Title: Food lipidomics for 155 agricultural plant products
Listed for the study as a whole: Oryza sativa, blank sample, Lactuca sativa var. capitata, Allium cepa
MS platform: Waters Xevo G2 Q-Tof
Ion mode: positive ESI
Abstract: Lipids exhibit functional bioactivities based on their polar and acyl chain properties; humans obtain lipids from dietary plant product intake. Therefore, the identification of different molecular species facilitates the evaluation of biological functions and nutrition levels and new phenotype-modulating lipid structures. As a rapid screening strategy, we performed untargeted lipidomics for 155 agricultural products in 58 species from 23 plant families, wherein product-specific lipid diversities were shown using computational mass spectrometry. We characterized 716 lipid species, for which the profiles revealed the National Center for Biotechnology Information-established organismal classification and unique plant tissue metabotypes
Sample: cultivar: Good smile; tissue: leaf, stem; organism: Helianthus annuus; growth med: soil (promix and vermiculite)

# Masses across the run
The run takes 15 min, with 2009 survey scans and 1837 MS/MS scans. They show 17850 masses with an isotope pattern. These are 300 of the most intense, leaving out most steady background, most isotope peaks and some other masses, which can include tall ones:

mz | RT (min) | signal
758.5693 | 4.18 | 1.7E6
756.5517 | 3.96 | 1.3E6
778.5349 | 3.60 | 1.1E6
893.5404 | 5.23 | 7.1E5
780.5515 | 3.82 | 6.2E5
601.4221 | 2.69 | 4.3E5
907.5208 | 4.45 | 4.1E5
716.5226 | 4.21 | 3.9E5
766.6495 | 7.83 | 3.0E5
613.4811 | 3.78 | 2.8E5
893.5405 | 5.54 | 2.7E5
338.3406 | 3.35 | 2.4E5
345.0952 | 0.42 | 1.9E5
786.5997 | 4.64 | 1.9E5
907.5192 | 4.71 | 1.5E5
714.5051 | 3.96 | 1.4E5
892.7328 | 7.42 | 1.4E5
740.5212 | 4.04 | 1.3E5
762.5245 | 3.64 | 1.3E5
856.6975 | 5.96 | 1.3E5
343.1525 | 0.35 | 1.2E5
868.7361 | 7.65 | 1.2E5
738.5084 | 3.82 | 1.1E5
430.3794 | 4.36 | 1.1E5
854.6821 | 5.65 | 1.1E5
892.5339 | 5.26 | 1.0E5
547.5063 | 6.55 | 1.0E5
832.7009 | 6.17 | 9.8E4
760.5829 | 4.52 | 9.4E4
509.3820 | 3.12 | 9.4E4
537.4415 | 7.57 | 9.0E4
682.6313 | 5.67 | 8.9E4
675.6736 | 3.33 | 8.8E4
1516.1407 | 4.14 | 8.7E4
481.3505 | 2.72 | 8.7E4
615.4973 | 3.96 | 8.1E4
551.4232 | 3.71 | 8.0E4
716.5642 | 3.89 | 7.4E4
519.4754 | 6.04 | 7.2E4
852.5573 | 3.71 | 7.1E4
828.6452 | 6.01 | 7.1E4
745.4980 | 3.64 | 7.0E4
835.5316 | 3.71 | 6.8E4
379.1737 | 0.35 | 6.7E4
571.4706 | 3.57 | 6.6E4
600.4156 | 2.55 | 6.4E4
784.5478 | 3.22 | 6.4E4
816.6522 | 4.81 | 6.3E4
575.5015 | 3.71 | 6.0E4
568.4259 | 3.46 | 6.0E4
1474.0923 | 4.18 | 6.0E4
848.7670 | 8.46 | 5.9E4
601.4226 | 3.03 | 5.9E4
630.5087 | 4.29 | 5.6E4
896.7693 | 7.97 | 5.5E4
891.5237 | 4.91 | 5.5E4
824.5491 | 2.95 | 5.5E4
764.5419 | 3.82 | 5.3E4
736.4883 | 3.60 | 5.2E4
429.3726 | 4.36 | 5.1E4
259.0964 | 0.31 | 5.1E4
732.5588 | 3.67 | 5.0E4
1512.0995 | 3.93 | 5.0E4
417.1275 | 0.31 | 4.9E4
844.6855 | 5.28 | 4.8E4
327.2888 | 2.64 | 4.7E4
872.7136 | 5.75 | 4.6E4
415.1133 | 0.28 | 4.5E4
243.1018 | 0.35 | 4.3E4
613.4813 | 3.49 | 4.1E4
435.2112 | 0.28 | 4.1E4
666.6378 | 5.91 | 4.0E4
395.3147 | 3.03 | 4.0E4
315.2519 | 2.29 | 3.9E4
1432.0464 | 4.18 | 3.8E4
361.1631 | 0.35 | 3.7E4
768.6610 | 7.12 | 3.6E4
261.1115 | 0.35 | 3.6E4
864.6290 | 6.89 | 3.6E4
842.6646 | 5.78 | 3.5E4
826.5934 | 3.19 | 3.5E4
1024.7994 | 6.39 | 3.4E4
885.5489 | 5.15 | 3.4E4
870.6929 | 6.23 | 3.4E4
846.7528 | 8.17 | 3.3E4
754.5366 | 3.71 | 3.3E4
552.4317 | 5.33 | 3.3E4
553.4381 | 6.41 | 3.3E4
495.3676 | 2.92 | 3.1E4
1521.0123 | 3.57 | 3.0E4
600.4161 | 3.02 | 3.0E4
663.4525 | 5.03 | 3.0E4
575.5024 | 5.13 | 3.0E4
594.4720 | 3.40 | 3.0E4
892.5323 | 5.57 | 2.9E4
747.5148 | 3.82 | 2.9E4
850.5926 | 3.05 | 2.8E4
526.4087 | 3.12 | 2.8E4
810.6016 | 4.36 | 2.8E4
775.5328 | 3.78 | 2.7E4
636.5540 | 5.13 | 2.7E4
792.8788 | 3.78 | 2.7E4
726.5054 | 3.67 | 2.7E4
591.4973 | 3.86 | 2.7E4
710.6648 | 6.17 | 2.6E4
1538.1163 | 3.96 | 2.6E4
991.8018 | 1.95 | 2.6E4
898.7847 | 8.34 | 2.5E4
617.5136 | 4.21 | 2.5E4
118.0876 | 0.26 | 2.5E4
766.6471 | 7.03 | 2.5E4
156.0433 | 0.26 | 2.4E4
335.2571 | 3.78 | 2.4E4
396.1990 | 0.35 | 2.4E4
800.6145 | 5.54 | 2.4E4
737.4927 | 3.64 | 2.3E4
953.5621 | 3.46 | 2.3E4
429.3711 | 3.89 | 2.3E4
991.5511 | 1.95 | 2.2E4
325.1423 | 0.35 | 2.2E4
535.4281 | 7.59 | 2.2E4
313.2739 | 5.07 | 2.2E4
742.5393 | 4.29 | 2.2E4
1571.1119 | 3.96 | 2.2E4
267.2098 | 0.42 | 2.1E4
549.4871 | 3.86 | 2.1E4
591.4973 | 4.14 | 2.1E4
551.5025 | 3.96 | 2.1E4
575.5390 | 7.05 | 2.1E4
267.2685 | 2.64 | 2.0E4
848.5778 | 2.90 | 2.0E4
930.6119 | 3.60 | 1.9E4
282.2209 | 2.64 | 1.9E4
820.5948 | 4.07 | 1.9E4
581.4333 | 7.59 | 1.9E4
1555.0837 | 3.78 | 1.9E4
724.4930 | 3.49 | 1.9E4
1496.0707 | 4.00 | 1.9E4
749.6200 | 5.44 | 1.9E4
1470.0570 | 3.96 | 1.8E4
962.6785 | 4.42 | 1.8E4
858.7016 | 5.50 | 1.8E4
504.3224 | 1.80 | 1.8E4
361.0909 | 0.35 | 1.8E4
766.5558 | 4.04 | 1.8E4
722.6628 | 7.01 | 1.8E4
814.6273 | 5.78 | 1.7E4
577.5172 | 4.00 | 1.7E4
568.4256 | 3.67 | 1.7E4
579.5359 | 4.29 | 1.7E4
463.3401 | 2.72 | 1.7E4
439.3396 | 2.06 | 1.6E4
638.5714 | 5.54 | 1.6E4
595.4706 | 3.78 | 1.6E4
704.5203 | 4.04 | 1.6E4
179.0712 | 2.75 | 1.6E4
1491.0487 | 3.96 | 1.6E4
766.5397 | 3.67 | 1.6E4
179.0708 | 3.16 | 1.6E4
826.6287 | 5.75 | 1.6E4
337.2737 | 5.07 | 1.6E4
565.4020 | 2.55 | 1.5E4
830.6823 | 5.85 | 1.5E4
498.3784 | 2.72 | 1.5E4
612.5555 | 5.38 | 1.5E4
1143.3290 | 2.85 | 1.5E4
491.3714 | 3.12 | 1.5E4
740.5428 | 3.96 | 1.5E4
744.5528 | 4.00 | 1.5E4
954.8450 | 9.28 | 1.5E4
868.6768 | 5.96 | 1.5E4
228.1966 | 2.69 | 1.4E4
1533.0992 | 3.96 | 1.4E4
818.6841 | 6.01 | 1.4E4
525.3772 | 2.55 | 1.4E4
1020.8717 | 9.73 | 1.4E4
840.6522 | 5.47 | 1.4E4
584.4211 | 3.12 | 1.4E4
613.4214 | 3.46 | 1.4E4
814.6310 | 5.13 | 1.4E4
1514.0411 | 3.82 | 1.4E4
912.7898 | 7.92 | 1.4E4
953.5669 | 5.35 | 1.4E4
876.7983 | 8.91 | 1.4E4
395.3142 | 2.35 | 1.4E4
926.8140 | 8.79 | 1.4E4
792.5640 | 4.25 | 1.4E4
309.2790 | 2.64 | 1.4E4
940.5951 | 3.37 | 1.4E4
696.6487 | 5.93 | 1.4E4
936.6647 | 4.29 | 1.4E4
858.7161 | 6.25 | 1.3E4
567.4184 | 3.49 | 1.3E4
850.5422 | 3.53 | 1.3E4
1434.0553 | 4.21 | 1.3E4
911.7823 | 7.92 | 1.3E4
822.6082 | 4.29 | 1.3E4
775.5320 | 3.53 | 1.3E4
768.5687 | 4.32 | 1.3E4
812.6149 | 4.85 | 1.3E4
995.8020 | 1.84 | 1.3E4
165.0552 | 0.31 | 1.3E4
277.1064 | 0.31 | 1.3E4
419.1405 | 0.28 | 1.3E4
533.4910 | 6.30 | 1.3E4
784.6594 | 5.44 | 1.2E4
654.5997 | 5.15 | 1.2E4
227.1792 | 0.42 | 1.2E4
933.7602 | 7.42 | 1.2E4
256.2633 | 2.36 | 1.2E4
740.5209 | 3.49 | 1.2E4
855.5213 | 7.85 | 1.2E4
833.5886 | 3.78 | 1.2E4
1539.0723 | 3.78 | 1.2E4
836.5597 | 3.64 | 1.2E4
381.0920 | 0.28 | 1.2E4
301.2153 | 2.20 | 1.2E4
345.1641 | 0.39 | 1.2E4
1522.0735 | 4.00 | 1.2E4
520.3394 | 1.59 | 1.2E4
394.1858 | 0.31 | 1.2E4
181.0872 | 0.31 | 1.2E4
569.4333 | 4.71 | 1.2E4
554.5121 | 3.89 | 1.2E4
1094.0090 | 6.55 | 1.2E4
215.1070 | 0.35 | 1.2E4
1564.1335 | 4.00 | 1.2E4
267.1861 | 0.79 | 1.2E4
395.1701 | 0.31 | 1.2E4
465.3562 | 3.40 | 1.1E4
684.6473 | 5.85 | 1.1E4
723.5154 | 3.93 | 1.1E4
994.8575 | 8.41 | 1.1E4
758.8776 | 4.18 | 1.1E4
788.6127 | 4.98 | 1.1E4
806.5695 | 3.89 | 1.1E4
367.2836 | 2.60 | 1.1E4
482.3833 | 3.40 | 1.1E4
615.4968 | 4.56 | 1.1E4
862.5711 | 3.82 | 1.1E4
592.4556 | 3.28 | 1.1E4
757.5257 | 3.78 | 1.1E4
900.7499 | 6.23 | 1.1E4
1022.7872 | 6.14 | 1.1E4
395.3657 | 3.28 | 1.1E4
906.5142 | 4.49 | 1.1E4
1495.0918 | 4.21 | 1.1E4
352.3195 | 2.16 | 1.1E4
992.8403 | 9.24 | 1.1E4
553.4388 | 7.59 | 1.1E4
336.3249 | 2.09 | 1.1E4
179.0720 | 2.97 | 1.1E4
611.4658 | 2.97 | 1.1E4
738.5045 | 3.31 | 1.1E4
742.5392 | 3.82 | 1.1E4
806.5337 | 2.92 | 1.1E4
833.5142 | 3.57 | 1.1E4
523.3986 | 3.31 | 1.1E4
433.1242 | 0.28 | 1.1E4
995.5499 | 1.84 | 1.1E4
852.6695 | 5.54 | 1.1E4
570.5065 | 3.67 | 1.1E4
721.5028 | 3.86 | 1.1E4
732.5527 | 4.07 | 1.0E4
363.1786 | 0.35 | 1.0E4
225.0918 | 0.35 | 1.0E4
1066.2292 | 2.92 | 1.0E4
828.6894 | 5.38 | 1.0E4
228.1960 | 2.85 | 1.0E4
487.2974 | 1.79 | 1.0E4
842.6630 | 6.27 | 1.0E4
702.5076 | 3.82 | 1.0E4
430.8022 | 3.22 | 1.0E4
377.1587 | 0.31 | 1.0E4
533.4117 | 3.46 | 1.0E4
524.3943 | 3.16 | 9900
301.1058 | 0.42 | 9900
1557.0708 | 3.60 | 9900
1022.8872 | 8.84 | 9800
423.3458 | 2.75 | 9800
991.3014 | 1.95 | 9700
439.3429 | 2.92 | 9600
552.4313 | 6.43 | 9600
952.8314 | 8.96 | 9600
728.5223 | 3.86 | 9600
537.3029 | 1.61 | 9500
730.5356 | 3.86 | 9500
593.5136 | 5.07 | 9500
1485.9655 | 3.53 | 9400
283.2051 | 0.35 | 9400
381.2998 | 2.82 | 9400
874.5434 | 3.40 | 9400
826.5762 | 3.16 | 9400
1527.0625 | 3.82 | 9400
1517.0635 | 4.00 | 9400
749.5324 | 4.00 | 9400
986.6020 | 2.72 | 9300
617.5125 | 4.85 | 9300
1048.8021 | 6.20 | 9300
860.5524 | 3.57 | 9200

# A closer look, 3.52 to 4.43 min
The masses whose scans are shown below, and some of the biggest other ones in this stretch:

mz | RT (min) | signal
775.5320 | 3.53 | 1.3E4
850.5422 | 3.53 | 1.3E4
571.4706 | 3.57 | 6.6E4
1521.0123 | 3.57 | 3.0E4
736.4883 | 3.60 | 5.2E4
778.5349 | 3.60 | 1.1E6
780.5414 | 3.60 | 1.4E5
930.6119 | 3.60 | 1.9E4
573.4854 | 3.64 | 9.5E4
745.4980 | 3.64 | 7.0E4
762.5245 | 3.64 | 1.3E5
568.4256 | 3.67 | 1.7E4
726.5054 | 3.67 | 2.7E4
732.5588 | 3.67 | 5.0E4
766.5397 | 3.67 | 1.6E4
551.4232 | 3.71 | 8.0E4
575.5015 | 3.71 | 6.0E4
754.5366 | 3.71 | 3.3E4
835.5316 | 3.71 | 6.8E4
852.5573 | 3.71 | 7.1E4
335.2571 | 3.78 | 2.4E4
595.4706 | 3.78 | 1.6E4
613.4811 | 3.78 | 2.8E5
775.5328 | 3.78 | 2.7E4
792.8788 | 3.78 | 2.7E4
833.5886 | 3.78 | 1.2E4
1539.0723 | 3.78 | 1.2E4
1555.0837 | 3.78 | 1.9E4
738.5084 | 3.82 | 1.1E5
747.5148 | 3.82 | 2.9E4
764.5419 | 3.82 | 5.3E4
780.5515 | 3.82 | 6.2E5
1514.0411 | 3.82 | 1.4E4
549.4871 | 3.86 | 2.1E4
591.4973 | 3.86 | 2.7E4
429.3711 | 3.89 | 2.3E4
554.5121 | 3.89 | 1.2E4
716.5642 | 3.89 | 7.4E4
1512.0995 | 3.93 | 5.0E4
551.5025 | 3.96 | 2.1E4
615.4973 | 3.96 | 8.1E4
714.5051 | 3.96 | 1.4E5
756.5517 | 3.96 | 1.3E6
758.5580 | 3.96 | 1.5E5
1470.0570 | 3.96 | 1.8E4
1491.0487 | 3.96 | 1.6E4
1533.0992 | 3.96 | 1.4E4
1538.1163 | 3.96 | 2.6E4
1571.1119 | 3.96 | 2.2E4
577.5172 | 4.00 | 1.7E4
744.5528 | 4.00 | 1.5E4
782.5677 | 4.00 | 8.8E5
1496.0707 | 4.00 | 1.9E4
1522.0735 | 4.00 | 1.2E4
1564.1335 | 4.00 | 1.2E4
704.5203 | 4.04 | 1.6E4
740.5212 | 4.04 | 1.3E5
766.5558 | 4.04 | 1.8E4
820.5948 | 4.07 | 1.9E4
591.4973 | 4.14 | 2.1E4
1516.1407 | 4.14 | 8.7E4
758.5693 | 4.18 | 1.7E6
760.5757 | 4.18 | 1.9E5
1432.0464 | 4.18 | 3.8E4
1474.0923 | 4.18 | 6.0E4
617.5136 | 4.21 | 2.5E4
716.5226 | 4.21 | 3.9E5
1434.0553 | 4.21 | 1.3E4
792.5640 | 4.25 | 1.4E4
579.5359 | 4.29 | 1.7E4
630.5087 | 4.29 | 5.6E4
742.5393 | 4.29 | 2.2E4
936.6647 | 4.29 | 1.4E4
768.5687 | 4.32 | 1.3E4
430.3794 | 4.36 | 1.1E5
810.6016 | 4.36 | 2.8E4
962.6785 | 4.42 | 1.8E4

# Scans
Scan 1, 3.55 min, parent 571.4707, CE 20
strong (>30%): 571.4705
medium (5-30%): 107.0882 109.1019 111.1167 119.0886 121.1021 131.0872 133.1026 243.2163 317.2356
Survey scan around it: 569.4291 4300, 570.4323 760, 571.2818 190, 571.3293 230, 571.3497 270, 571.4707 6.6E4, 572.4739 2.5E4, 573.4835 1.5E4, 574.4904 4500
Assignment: Ion formula probably C37H63O4+. A better scan would help confirm this.

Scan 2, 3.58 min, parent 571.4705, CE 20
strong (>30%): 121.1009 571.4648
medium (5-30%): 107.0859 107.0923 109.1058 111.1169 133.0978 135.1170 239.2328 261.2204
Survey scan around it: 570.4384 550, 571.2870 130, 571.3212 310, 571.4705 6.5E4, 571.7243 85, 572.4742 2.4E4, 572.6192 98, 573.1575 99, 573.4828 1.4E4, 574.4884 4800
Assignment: Low-mass fragments fit 135.1170 C10H15+, 121.1009 C9H13+, 111.1169 C8H15+, 107.0859 C8H11+.

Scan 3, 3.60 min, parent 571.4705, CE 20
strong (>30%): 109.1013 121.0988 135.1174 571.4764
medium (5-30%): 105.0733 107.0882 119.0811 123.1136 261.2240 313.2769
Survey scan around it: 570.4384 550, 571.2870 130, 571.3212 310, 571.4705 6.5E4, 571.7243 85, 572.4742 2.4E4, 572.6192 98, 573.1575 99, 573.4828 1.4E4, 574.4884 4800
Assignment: Ion formula probably C37H63O4+. A better scan would help confirm this.

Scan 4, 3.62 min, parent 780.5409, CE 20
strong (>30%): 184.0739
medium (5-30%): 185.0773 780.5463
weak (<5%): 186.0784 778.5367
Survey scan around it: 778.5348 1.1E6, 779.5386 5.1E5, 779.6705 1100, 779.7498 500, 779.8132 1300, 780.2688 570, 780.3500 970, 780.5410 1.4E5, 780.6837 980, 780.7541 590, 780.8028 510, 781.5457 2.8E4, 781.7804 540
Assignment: Likely the lipid PC 36:6 (C44H76NO8P, [M+H]+). What was isolated is the M+2 isotope of that ion.

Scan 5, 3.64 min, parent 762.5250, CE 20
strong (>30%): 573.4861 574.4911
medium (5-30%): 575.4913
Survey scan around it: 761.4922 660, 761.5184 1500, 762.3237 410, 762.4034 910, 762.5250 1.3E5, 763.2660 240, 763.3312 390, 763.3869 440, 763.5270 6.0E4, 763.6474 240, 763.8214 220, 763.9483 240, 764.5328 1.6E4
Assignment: Fragments are those of a phosphatidylglycerol (or its isomer BMP). Mass fits PG 34:3, C40H73O10P, as [M+NH4]+. Sum composition; the individual chains are not resolved.
Peaks: 573.4861: C37H65O4+

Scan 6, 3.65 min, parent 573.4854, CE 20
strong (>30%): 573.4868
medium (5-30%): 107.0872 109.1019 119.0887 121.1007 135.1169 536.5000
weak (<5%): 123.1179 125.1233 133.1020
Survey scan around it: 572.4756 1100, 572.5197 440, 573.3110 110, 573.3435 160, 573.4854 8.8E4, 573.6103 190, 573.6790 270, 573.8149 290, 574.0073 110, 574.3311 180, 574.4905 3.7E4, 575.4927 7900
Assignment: Appears at about the same time as scan 5, which has this ion among its fragments, so it may be a piece formed before the scan. Without that clue: Ion formula probably C37H65O4+. A better scan would help confirm this.
Peaks: 573.4868: C37H65O4+ precursor | 135.1169: C10H15+ | 133.1020: C10H13+ | 123.1179: C9H15+ | 121.1007: C9H13+ | 109.1019: C8H13+

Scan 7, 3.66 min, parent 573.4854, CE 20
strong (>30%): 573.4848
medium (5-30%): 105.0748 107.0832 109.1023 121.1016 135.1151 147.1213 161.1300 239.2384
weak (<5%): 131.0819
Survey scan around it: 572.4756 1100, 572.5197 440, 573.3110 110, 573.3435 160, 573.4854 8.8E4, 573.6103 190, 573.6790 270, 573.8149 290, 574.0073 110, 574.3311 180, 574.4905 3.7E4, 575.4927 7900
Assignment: Elutes with scan 5, which has this ion among its fragments, so it may be a piece formed before the scan. From this scan alone: Ion formula probably C37H65O4+.

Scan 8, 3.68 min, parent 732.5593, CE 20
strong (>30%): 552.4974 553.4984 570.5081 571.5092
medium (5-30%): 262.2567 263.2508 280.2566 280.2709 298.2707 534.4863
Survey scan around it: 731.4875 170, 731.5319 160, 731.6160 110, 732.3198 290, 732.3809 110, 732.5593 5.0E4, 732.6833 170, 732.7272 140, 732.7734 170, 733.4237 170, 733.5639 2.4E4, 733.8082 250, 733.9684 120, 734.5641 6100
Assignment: Ion C40H78NO10+, likely [M+H]+ of C40H77NO10; structure open.
Peaks: 570.5081: C34H68NO5+ | 552.4974: C34H66NO4+ | 534.4863: C34H64NO3+

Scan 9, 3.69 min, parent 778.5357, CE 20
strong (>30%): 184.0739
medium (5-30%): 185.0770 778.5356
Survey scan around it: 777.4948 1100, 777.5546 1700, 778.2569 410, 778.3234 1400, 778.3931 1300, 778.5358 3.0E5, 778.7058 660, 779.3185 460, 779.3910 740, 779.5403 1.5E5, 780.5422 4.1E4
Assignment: Ion C44H77NO8P+, likely [M+H]+ of C44H76NO8P; structure open. Likely class: Glycerophospholipids.
Peaks: 778.5356: C44H77NO8P+ precursor | 184.0739: C5H15NO4P+

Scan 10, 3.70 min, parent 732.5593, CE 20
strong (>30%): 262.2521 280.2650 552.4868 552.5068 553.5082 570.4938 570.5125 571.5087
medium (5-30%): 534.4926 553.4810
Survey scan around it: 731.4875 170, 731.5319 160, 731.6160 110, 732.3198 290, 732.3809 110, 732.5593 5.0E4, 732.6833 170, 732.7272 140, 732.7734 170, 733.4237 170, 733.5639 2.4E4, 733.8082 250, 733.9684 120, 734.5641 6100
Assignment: Ion C40H78NO10+, likely [M+H]+ of C40H77NO10; structure open. A better scan would help confirm this.
Peaks: 571.5087: C38H67O3+ | 570.5125: C34H68NO5+ | 553.4810: C34H65O5+ | 552.4868: C38H64O2+• | 280.2650: C18H34NO+ | 262.2521: C18H32N+

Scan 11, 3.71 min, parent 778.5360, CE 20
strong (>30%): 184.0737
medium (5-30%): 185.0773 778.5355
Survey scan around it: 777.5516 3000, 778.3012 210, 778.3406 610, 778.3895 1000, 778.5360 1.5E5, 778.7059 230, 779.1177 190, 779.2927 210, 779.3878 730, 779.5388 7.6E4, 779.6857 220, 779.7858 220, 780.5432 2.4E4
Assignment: Ion C44H77NO8P+, likely [M+H]+ of C44H76NO8P; structure open.
Peaks: 778.5355: C44H77NO8P+ precursor | 184.0737: C5H15NO4P+

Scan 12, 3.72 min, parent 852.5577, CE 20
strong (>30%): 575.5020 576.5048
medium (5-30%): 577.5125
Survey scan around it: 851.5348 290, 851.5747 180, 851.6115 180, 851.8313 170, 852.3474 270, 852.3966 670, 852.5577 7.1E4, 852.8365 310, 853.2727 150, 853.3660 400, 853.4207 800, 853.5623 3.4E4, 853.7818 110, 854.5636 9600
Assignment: [M+NH4]+ of PI 34:2, C43H79O13P (rule-based lipid annotation).
Peaks: 575.5020: C37H67O4+

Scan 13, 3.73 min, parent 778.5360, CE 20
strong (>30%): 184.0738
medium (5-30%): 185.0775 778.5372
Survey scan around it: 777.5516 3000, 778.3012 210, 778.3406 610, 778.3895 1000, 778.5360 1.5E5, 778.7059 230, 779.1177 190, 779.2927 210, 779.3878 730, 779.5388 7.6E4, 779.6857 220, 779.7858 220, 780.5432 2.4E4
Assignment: Ion C44H77NO8P+, likely [M+H]+ of C44H76NO8P; structure open. Likely class: Glycerophospholipids.
Peaks: 778.5372: C44H77NO8P+ precursor | 184.0738: C5H15NO4P+

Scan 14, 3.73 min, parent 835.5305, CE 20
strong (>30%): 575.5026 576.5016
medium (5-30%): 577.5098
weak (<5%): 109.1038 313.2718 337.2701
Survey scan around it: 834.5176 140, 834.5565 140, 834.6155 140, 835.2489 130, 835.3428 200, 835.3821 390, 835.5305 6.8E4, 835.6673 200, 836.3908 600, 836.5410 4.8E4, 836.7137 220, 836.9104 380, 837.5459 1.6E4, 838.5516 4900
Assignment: Appears at about the same time as scan 12, and together they fit one molecule, C43H79O13P, as [M+NH4]+ there and [M+H]+ here. Tentatively the lipid PI 34:2 (C43H79O13P, [M+H]+).
Peaks: 575.5026: C37H67O4+

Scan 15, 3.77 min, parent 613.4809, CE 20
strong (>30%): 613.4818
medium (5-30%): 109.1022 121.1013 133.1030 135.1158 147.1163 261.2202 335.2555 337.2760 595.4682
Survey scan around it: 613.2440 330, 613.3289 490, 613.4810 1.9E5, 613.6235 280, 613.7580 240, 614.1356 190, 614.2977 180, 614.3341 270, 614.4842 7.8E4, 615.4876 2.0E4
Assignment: The ion is C39H65O5+.
Peaks: 613.4818: C39H65O5+ precursor | 595.4682: C39H63O4+ (loss of H2O) | 337.2760: C21H37O3+ | 261.2202: C18H29O+ | 147.1163: C11H15+ | 135.1158: C10H15+ | 121.1013: C9H13+ | 109.1022: C8H13+

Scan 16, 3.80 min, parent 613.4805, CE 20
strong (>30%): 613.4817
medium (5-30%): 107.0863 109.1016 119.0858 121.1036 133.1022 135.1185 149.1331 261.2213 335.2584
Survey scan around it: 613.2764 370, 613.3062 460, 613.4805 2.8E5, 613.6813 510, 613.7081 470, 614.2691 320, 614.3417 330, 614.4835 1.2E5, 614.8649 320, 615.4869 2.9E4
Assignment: Ion C39H65O5+, likely [M+H]+ of C39H64O5; structure open.
Peaks: 613.4817: C39H65O5+ precursor | 335.2584: C21H35O3+ | 261.2213: C18H29O+ | 149.1331: C11H17+ | 133.1022: C10H13+ | 119.0858: C9H11+ | 109.1016: C8H13+ | 107.0863: C8H11+

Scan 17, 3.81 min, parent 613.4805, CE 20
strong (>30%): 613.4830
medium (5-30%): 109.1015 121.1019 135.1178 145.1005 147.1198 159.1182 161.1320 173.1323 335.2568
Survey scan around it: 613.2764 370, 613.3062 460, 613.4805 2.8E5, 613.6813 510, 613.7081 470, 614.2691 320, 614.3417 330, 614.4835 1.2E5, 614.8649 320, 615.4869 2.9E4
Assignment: Ion C39H65O5+, likely [M+H]+ of C39H64O5; structure open.

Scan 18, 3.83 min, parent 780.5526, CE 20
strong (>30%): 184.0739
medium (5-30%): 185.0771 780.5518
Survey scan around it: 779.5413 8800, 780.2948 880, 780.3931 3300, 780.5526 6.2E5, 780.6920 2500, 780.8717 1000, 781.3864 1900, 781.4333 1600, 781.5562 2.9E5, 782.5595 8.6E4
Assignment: Ion C44H79NO8P+, likely [M+H]+ of C44H78NO8P; structure open.
Peaks: 780.5518: C44H79NO8P+ precursor | 184.0739: C5H15NO4P+

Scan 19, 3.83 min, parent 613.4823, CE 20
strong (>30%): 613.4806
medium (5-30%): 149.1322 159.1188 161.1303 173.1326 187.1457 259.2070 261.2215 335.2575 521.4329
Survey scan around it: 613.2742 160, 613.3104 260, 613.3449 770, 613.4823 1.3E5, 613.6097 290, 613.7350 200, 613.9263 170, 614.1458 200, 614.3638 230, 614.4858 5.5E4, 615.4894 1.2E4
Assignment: Ion formula probably C39H65O5+.

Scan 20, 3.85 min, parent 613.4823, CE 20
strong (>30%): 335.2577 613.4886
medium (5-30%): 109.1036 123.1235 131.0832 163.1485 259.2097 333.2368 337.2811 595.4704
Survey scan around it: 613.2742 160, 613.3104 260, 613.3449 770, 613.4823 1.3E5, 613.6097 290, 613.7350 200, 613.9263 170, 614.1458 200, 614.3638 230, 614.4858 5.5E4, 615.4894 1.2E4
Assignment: Low-mass fragments fit 163.1485 C12H19+.

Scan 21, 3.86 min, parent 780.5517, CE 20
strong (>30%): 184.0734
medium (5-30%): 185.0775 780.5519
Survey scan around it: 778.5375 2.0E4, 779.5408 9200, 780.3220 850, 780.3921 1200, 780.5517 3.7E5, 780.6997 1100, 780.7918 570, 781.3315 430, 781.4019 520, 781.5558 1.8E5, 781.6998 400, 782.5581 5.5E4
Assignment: Ion C44H79NO8P+, likely [M+H]+ of C44H78NO8P; structure open. A better scan would help confirm this.
Peaks: 780.5519: C44H79NO8P+ precursor | 184.0734: C5H15NO4P+

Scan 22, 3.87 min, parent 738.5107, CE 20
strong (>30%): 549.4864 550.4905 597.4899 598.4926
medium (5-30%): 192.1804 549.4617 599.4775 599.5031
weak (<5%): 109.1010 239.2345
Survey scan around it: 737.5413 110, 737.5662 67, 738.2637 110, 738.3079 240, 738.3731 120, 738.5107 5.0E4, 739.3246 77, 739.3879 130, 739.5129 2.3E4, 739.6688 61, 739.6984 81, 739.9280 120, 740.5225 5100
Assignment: Tentatively the lipid PE 36:5 (C41H72NO8P, [M+H]+).
Peaks: 599.5031: C39H67O4+ | 599.4775: C35H68O5P+ | 597.4899: C39H65O4+ | 549.4864: C35H65O4+ | 109.1010: C8H13+

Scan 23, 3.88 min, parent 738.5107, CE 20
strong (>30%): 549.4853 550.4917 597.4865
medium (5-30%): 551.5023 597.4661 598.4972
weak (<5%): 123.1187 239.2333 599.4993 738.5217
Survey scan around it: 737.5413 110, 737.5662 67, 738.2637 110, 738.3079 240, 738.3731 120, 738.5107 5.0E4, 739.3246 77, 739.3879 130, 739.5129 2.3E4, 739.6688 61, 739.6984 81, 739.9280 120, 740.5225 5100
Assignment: Ion C41H73NO8P+, likely [M+H]+ of C41H72NO8P; structure open. A better scan would help confirm this.
Peaks: 598.4972: C35H69NO4P+ | 597.4661: C35H66O5P+ | 551.5023: C35H67O4+ | 549.4853: C35H65O4+

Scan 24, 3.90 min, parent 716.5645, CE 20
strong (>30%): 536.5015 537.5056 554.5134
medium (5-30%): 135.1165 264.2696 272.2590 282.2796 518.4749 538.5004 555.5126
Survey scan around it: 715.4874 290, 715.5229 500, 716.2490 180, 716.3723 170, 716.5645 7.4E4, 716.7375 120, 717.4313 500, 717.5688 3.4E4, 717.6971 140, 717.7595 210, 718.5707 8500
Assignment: The ion is C40H78NO9+.
Peaks: 555.5126: C38H67O2+ | 554.5134: C34H68NO4+ | 538.5004: C37H64NO+ | 536.5015: C34H66NO3+ | 518.4749: C30H64NO5+ | 282.2796: C18H36NO+ | 272.2590: C16H34NO2+ | 264.2696: C18H34N+ | 135.1165: C10H15+

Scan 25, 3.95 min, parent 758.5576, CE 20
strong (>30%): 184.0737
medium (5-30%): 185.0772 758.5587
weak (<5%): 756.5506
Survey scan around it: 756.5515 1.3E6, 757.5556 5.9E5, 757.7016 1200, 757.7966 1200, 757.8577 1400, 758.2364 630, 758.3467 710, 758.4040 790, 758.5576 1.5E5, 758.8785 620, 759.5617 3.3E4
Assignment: Likely the lipid PC 34:3 (C42H78NO8P, [M+H]+). What was isolated is the M+2 isotope of that ion.

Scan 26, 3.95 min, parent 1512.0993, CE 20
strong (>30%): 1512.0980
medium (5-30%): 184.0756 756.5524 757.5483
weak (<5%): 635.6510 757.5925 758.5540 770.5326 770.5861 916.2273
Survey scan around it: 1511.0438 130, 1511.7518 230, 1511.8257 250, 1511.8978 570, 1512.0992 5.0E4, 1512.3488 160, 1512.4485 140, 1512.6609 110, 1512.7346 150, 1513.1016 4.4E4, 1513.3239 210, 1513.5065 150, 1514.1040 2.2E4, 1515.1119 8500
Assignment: The ion is C84H157N2O16P2+. Another ion of the same compound would help confirm this.

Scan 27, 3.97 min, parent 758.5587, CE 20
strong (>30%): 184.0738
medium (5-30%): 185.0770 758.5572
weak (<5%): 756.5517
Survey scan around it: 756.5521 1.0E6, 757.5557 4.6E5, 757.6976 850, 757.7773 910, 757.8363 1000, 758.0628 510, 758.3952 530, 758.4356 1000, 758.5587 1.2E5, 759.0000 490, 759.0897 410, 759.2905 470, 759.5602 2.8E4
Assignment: Likely the lipid PC 34:3 (C42H78NO8P, [M+H]+). What was isolated is the M+2 isotope of that ion.

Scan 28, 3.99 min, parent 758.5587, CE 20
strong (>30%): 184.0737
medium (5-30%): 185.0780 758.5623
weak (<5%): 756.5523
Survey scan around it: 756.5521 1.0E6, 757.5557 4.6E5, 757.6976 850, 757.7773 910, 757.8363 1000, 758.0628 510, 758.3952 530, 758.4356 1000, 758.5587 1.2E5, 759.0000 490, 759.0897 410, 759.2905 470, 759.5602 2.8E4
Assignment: Likely the lipid PC 34:3 (C42H78NO8P, [M+H]+). What was isolated is the M+2 isotope of that ion.

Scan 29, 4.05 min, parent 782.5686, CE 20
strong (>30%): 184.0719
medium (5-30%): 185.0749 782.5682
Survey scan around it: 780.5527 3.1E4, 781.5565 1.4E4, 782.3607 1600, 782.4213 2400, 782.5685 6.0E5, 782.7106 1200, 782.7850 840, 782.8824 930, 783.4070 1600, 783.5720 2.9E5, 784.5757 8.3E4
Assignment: Ion formula probably C44H81NO8P+.
Peaks: 782.5682: C44H81NO8P+ precursor

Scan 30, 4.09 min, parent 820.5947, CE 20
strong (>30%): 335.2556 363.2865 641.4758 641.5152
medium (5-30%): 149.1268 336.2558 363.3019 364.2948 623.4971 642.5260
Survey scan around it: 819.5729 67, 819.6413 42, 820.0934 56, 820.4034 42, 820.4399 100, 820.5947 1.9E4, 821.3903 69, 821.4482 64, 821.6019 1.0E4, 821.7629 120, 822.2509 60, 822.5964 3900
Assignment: Precursor ion composition C47H82NO10+; no structure assigned.
Peaks: 641.5152: C41H69O5+ | 641.4758: C40H65O6+ | 364.2948: C23H40O3+• | 336.2558: C20H34NO3+ | 335.2556: C21H35O3+

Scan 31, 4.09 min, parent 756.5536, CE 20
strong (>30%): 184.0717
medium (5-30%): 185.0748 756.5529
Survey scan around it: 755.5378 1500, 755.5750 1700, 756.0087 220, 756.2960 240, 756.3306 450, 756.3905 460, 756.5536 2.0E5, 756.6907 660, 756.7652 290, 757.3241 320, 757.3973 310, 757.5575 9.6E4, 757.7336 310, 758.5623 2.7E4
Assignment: The ion is C42H79NO8P+.

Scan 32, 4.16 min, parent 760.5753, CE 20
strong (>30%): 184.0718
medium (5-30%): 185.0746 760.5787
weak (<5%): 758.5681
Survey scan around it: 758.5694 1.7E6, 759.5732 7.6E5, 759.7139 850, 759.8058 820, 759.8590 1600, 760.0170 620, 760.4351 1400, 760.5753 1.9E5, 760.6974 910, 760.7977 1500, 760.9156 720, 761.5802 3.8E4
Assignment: The ion is C42H81NO8P+. What was isolated is the M+2 isotope of that ion.

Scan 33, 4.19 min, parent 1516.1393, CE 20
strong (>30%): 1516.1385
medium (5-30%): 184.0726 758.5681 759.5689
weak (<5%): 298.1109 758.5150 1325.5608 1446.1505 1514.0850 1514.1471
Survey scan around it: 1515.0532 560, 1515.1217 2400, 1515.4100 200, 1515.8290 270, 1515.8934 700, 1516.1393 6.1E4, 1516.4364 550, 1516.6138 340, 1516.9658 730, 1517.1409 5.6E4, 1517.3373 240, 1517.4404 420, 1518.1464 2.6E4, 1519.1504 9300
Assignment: The ion is C84H161N2O16P2+. Another ion of the same compound would help confirm this.

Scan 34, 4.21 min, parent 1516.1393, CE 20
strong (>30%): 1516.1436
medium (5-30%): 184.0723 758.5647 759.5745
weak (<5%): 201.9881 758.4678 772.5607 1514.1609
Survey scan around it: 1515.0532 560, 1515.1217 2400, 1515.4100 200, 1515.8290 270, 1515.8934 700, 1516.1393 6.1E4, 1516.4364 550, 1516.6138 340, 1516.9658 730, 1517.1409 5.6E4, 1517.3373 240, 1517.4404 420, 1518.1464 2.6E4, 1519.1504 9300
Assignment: The ion is C84H161N2O16P2+. Another ion of the same compound would help confirm this.

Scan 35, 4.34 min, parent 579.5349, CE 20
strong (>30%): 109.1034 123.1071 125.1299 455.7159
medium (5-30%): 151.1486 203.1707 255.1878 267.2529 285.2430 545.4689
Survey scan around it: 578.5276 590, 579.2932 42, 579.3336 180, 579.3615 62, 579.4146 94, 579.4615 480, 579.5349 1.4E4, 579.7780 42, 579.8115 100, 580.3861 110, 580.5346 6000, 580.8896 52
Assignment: Ion formula probably C37H71O4+. A better scan would help confirm this.

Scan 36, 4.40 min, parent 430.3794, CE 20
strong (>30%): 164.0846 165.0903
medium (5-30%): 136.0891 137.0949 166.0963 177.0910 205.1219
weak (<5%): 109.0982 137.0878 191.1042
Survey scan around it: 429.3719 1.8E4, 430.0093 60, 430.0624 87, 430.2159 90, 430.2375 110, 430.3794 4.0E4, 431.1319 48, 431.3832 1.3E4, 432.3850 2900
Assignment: Candidate ion formulas, none certain: C25H53NO2P+ 0.11.

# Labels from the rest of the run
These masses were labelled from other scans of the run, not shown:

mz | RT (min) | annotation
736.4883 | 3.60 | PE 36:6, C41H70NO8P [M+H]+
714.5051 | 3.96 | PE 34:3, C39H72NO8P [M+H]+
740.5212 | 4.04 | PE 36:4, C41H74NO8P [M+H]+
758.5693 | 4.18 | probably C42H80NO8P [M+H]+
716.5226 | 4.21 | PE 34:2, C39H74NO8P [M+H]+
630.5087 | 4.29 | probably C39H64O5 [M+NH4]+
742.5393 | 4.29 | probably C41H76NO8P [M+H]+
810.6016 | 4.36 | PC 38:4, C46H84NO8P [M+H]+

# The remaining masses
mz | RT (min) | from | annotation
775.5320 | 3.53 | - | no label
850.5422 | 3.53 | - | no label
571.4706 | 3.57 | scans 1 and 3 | tentatively C37H63O4+
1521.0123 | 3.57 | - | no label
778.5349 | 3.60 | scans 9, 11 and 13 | probably C44H76NO8P [M+H]+
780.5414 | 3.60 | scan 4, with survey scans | probably an isotope peak of 778.5349
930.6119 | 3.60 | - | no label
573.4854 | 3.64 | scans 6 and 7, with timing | C37H65O4+, probably an in-source fragment of the molecule that gives 762.5245 (PG 34:3 or its isomer BMP)
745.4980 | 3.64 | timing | probably [M+H]+ of the molecule that gives 762.5245 (PG 34:3 or its isomer BMP)
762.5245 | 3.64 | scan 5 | PG 34:3 or its isomer BMP, C40H73O10P [M+NH4]+
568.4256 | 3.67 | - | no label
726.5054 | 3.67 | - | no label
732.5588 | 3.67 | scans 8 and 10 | probably C40H77NO10 [M+H]+
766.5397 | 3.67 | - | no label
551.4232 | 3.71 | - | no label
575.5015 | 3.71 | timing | probably an in-source fragment of the molecule that gives 852.5573 (PI 34:2)
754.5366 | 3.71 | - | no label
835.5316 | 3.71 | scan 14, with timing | probably [M+H]+ of the molecule that gives 852.5573 (PI 34:2)
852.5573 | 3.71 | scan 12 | PI 34:2, C43H79O13P [M+NH4]+
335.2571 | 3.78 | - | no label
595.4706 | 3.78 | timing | probably [M+H-H2O]+ of the molecule that gives 613.4811 (C39H64O5)
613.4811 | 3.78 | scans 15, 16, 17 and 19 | probably C39H64O5 [M+H]+
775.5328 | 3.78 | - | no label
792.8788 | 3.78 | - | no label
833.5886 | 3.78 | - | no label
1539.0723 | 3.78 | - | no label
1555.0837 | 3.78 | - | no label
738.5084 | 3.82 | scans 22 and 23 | tentatively PE 36:5, C41H72NO8P [M+H]+
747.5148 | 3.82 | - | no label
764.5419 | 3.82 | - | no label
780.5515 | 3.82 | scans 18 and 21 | probably C44H78NO8P [M+H]+
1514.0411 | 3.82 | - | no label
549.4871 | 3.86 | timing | probably an in-source fragment of the molecule that gives 738.5084 (tentatively PE 36:5)
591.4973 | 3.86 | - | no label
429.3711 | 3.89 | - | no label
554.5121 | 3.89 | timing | probably an in-source fragment of the molecule that gives 716.5642 (C40H78NO9+)
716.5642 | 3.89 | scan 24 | C40H78NO9+
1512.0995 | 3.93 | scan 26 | probably C84H157N2O16P2+
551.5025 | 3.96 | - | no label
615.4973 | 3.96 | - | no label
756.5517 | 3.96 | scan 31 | probably C42H79NO8P+
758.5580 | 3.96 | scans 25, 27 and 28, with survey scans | probably an isotope peak of 756.5517
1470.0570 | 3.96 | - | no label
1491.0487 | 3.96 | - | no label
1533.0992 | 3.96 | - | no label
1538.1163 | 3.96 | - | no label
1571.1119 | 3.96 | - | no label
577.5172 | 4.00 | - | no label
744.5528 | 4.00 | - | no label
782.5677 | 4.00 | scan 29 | tentatively C44H81NO8P+
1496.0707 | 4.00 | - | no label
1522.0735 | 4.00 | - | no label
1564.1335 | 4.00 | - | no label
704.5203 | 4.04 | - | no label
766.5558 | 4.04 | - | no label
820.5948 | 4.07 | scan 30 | C47H82NO10+
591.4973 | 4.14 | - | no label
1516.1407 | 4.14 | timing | probably [2M+H]+ of the molecule that gives 758.5693 (C42H80NO8P)
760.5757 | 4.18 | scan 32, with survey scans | probably an isotope peak of 758.5693
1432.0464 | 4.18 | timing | probably [2M+H]+ of the molecule that gives 716.5226 (PE 34:2)
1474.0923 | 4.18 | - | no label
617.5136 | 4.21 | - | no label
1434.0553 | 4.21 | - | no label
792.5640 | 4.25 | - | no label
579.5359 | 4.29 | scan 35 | tentatively C37H71O4+
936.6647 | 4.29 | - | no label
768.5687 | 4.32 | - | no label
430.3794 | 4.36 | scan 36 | no label
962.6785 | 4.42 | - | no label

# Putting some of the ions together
- At 3.64 min, 3 masses probably come from one molecule, PG 34:3 or its isomer BMP (C40H73O10P): 762.5245 [M+NH4]+, 745.4980 [M+H]+ and 573.4854 fragment.
- At 3.71 min, 3 masses probably come from one molecule, PI 34:2 (C43H79O13P): 852.5573 [M+NH4]+, 835.5316 [M+H]+ and 575.5015 fragment.
- At 3.78 min, 2 masses probably come from one molecule, C39H64O5: 613.4811 [M+H]+ and 595.4706 [M+H-H2O]+.
- At 3.82 min, 2 masses probably come from one molecule, tentatively PE 36:5 (C41H72NO8P): 738.5084 [M+H]+ and 549.4871 fragment.
- At 4.18 min, 2 masses probably come from one molecule, C42H80NO8P: 758.5693 [M+H]+ and 1516.1407 [2M+H]+.
- At 4.21 min, 2 masses probably come from one molecule, PE 34:2 (C39H74NO8P): 716.5226 [M+H]+ and 1432.0464 [2M+H]+.